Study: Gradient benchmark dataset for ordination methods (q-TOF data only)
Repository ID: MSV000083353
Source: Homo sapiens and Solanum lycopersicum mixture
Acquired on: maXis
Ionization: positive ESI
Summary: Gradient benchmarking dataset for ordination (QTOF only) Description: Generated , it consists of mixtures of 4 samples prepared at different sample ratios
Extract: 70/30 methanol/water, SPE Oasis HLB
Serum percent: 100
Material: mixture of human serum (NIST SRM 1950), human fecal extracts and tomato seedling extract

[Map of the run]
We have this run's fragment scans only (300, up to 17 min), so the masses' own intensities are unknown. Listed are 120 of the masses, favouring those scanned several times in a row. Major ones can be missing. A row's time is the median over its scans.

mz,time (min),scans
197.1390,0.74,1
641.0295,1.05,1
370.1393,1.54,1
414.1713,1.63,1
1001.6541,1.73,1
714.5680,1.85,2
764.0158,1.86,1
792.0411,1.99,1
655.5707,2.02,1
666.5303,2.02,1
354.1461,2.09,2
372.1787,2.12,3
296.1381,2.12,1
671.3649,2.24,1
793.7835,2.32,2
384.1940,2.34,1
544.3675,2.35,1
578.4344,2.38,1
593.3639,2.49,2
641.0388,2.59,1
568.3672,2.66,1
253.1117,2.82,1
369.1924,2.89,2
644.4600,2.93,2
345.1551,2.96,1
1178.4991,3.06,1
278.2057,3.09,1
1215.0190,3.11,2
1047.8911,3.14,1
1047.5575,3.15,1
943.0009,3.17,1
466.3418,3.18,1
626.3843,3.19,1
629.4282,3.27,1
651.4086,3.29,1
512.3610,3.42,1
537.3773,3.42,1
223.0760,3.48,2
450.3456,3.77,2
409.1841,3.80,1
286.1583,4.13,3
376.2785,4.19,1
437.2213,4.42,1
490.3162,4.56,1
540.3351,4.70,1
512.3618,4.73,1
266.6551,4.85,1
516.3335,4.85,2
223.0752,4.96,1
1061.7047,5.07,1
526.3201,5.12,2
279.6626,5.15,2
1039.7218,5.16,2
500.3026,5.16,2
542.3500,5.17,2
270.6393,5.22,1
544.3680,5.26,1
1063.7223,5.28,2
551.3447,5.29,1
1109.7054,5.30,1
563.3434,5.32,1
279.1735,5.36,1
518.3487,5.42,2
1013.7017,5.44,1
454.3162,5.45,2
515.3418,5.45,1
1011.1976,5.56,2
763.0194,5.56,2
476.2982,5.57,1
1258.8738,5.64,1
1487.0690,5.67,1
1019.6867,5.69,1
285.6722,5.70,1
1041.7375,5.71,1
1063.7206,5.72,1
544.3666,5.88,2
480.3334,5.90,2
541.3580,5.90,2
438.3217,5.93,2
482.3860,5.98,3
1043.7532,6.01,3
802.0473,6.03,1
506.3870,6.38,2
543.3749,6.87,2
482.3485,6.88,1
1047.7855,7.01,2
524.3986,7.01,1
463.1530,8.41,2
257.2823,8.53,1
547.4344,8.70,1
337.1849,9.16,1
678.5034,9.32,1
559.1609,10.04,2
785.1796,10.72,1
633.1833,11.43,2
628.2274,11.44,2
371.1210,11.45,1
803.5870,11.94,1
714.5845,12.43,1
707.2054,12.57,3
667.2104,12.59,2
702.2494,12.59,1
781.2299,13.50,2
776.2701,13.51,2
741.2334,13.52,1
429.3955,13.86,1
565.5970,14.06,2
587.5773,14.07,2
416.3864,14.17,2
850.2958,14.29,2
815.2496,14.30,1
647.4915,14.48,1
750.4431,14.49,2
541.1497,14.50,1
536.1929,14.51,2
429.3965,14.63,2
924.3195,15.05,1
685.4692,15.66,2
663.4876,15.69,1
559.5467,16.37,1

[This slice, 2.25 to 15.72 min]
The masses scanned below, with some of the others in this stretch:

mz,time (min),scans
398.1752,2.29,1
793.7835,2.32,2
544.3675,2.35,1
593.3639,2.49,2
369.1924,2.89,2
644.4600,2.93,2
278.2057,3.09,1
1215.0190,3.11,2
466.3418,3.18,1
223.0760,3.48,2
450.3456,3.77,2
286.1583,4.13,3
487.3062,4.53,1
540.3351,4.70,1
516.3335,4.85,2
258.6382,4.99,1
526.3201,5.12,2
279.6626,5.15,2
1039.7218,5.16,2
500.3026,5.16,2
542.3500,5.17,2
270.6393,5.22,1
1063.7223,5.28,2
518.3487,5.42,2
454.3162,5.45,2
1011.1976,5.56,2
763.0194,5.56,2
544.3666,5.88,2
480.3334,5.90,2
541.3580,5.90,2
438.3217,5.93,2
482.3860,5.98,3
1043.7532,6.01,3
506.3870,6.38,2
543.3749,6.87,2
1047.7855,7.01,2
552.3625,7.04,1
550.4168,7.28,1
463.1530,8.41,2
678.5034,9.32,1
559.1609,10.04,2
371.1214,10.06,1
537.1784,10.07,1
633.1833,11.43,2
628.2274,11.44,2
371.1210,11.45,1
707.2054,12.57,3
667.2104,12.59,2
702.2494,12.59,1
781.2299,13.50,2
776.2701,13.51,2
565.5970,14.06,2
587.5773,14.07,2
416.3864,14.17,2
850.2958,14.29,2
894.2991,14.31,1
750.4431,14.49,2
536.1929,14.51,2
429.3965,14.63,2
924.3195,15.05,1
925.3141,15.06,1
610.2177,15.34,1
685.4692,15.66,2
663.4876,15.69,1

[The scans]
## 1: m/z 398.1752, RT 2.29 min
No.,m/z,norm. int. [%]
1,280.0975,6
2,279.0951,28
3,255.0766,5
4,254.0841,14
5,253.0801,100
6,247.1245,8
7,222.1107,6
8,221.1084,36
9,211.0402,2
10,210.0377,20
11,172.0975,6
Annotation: Likely Benazeprilat, O=C(O)CN1C(=O)C(NC(CCc2ccccc2)C(=O)O)CCc2ccccc21 or a close isomer (C22H24N2O5, [M+H]+). The selected precursor is its M+1 isotope peak.

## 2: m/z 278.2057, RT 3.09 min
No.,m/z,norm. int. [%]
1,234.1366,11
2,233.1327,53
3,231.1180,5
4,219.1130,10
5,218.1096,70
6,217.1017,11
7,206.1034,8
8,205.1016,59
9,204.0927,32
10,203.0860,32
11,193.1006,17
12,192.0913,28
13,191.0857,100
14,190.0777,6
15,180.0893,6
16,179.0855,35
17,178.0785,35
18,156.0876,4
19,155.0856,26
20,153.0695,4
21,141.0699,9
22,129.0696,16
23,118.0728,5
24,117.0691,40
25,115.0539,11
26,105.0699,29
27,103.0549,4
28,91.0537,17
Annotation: Probably not a sample metabolite as such: calcium adduct ion, CaC12H32NO3+.

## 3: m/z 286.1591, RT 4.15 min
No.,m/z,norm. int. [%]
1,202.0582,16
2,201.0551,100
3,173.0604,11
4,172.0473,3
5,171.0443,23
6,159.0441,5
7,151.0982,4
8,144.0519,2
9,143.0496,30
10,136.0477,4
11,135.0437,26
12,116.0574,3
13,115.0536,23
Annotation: Ion formula probably C16H20N3O2+.
Peak assignments:
  m/z 173.0604 C11H9O2+
  m/z 171.0443 C11H7O2+
  m/z 159.0441 C10H7O2+
  m/z 143.0496 C10H7O+
  m/z 135.0437 C8H7O2+
  m/z 115.0536 C9H7+

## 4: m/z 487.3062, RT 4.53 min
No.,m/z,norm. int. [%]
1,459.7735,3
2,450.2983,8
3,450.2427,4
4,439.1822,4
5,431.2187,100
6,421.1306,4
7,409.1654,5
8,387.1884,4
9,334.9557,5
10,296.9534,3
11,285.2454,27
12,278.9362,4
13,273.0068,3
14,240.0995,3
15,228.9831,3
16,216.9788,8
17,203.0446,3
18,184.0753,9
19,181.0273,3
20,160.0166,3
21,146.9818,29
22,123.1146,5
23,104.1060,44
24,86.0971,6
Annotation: Ion formula probably C29H43O6+. This ion alone may not settle the call. Some main peaks are unassigned, so the spectrum may be mixed.

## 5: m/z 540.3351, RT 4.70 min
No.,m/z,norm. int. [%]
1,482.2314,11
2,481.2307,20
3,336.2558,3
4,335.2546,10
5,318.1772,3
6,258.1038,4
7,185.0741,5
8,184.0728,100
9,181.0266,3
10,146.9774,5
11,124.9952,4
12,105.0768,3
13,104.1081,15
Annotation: Ion C25H51NO9P+, likely [M+H]+ of C25H50NO9P; structure open. Class: Glycerophospholipids.
Peak assignments:
  m/z 184.0728 C5H15NO4P+
  m/z 104.1081 C5H14NO+

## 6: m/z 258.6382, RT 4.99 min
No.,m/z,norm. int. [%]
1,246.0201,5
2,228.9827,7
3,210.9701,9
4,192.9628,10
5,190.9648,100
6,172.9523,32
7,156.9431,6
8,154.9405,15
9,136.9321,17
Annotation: Likely inorganic or metal-containing ion.

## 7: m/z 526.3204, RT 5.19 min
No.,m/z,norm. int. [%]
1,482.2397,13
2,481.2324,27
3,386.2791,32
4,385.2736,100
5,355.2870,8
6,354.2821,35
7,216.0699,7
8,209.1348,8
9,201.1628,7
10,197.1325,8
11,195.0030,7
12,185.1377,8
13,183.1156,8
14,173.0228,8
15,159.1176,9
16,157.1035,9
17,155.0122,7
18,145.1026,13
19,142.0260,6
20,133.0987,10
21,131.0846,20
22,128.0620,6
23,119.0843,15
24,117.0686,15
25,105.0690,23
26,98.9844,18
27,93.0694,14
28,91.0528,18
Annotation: Ion formula probably C28H48NO6S+. This spectrum alone may not be enough to confirm it.
Peak assignments:
  m/z 216.0699 C9H14NO3S+
  m/z 201.1628 C15H21+
  m/z 197.1325 C15H17+
  m/z 185.1377 C11H21S+
  m/z 183.1156 C14H15+
  m/z 159.1176 C12H15+
  m/z 157.1035 C9H17S+
  m/z 131.0846 C10H11+
  m/z 119.0843 C9H11+
  m/z 117.0686 C9H9+
  m/z 105.0690 C8H9+
  m/z 93.0694 C7H9+
  m/z 91.0528 C7H7+

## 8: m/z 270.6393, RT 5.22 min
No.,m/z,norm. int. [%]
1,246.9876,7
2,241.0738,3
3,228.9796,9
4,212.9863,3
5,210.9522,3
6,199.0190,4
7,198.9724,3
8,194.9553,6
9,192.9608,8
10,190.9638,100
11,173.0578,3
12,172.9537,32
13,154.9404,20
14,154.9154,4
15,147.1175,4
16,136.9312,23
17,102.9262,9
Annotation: Likely inorganic or metal-containing ion.

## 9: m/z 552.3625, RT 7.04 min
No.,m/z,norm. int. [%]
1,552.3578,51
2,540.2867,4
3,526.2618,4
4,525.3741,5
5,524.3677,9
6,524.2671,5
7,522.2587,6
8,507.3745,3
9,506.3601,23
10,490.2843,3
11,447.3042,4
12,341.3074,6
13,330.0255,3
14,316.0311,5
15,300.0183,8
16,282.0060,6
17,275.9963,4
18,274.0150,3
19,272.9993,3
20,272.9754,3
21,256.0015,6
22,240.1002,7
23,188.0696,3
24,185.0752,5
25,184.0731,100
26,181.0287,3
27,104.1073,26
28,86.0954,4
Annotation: Tentatively the lipid PC 19:0 (C27H54NO8P, [M+H]+).
Peak assignments:
  m/z 524.3677 C26H55NO7P+ loss of CO
  m/z 506.3601 C26H53NO6P+ loss of CH2O2
  m/z 184.0731 C5H15NO4P+
  m/z 104.1073 C5H14NO+

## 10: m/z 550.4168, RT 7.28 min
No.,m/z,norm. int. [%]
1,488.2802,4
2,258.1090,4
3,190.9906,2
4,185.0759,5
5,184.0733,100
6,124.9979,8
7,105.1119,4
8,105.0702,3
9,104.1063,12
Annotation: Tentatively the lipid LPC O-21:1 (C29H60NO6P, [M+H]+).
Peak assignments:
  m/z 258.1090 C8H21NO6P+
  m/z 184.0733 C5H15NO4P+
  m/z 124.9979 C2H6O4P+
  m/z 104.1063 C5H14NO+

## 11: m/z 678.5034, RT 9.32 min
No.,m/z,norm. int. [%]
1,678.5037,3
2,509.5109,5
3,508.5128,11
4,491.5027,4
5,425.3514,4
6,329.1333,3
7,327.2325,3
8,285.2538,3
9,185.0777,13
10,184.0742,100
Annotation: Ion C36H73NO8P+, likely [M+H]+ of C36H72NO8P; structure open. Class: Glycerophospholipids.

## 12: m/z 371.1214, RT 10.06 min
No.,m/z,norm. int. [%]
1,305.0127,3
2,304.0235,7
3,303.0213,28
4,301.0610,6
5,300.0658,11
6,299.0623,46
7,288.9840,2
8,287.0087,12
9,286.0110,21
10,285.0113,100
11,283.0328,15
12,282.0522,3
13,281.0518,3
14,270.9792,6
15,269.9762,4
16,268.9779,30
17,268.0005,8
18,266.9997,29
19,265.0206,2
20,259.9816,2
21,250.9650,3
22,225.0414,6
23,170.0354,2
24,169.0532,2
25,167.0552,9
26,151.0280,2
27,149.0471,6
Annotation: Likely siloxane background ion.

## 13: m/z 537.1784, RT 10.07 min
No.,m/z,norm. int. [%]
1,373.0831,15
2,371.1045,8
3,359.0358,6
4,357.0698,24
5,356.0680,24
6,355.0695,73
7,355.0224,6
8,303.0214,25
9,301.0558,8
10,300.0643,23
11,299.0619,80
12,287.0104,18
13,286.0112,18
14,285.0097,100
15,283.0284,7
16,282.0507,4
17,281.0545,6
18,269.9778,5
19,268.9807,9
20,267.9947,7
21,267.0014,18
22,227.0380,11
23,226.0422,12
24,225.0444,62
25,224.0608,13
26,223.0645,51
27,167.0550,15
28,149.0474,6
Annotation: Likely siloxane background ion.

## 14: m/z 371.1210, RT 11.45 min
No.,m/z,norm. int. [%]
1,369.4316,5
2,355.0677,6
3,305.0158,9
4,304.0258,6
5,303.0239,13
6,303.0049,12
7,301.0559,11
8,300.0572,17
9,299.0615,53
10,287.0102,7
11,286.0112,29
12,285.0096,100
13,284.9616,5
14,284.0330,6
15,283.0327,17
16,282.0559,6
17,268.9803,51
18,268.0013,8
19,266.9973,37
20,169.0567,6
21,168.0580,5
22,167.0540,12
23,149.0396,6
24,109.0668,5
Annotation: Likely siloxane background ion.

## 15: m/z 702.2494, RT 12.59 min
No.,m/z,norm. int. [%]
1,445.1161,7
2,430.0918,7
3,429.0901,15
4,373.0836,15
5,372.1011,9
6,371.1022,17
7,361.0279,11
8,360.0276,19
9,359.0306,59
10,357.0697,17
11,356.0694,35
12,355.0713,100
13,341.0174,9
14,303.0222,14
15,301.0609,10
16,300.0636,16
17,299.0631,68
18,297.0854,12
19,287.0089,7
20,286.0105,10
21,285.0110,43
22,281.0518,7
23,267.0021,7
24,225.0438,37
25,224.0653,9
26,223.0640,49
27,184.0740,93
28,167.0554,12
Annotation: Likely siloxane background ion.

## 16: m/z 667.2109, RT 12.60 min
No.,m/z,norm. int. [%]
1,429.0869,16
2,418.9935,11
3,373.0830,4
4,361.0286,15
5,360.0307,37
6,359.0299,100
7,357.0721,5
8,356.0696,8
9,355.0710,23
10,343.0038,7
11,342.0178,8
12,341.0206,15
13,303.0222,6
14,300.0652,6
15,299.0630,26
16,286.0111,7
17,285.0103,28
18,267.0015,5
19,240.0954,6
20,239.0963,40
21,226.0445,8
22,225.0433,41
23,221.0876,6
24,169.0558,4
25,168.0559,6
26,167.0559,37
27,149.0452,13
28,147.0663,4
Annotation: Likely siloxane background ion.

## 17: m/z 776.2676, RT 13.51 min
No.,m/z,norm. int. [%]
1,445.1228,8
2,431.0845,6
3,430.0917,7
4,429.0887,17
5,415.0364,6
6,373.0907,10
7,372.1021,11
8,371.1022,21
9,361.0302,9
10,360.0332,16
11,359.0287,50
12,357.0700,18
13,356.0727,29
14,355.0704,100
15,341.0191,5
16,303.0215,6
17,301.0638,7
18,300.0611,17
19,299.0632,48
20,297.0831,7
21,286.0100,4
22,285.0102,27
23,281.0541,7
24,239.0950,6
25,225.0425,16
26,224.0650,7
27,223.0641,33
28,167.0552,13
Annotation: Likely siloxane background ion. This scan alone may not settle the call.

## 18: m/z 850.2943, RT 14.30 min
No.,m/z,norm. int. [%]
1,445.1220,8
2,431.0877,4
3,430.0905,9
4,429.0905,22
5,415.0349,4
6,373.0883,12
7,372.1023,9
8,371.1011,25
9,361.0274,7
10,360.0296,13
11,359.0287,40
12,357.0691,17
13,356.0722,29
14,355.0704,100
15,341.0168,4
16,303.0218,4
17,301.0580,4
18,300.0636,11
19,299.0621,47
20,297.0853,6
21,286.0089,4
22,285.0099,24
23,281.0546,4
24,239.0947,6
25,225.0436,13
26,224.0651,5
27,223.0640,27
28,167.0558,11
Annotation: Likely siloxane background ion.

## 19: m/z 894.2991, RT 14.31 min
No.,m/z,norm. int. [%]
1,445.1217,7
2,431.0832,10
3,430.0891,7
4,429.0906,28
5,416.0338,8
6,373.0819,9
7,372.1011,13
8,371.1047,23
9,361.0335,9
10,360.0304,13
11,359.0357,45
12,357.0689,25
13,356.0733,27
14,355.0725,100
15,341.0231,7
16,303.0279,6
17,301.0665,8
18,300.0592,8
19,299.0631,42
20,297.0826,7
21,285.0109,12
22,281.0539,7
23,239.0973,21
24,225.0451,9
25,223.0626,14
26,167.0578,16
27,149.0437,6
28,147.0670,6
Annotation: Likely siloxane background ion.

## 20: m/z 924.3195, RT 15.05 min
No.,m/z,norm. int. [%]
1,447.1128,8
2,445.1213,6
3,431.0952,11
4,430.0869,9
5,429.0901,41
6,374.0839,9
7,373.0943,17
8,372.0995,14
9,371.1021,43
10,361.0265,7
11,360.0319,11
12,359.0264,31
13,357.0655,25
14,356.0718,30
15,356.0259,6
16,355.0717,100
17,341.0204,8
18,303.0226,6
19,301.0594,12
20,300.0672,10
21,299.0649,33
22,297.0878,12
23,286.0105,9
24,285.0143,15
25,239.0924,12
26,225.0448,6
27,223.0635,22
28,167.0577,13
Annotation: Likely siloxane background ion.

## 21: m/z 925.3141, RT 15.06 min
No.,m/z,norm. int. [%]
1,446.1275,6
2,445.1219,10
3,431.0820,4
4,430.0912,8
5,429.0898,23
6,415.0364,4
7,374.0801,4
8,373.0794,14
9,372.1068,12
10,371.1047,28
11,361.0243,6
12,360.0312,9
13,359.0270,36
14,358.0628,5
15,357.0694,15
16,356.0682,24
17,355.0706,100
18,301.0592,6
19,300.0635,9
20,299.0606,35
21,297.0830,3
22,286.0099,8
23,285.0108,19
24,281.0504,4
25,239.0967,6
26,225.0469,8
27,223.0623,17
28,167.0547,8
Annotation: Likely siloxane background ion.

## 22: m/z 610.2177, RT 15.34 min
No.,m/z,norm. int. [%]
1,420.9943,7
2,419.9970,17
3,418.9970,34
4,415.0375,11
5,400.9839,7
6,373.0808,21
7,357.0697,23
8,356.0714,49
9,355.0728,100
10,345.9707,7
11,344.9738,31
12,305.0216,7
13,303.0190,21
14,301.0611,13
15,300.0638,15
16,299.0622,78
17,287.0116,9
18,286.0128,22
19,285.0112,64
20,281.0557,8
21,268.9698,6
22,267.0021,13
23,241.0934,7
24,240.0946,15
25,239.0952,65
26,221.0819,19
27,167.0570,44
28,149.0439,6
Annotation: Likely siloxane background ion.

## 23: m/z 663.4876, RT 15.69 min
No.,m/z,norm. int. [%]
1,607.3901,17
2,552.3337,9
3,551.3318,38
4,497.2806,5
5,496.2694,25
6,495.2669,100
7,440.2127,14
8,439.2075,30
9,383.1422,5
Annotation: Ion formula probably C36H68N2NaO7+. This ion alone may not settle the call. Some main peaks are unassigned, so the spectrum may be mixed.

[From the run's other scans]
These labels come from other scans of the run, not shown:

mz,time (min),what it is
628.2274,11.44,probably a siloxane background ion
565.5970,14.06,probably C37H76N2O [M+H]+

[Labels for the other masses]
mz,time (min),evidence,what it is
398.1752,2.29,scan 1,perhaps an isotope peak of C22H25N2O5+
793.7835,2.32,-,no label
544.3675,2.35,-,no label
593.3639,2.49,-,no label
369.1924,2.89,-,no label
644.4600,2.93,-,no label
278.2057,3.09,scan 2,probably a calcium adduct ion
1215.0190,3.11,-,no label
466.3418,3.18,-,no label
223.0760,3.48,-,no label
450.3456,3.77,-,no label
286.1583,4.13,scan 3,tentatively C16H20N3O2+
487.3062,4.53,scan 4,tentatively C29H43O6+ (the spectrum may be mixed)
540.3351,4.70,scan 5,probably C25H50NO9P [M+H]+
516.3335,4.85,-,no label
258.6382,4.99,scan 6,probably an inorganic or metal-containing ion
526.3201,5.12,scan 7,tentatively C28H48NO6S+
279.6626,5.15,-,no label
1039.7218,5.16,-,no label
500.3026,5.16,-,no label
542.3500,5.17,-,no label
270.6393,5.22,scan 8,probably an inorganic or metal-containing ion
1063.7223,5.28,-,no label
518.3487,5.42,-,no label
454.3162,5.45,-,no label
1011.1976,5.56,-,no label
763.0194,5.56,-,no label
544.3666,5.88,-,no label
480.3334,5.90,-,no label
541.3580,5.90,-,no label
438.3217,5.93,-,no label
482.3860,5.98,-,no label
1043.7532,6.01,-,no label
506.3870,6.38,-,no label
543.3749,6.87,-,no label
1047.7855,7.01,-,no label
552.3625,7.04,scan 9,"tentatively PC 19:0, C27H54NO8P [M+H]+"
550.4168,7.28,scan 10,"tentatively LPC O-21:1, C29H60NO6P [M+H]+"
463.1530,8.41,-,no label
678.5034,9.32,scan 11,probably C36H72NO8P [M+H]+
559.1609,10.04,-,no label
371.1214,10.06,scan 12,probably a siloxane background ion
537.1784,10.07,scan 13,probably a siloxane background ion
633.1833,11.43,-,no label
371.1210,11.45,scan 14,probably a siloxane background ion
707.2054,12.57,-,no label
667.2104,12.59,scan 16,probably a siloxane background ion
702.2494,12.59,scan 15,probably a siloxane background ion
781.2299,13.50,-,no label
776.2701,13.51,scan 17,probably a siloxane background ion
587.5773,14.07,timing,probably [M+Na]+ of the molecule that gives 565.5970 (C37H76N2O)
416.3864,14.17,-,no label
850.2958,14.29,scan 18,probably a siloxane background ion
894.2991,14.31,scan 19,probably a siloxane background ion
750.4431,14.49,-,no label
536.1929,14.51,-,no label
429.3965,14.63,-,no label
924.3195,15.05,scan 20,probably a siloxane background ion
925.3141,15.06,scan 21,probably a siloxane background ion
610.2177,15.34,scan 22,probably a siloxane background ion
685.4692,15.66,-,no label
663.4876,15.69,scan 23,tentatively C36H68N2NaO7+ (the spectrum may be mixed)

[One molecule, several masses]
- At 14.06 min, 2 masses probably come from one molecule, C37H76N2O: 565.5970 [M+H]+ and 587.5773 [M+Na]+.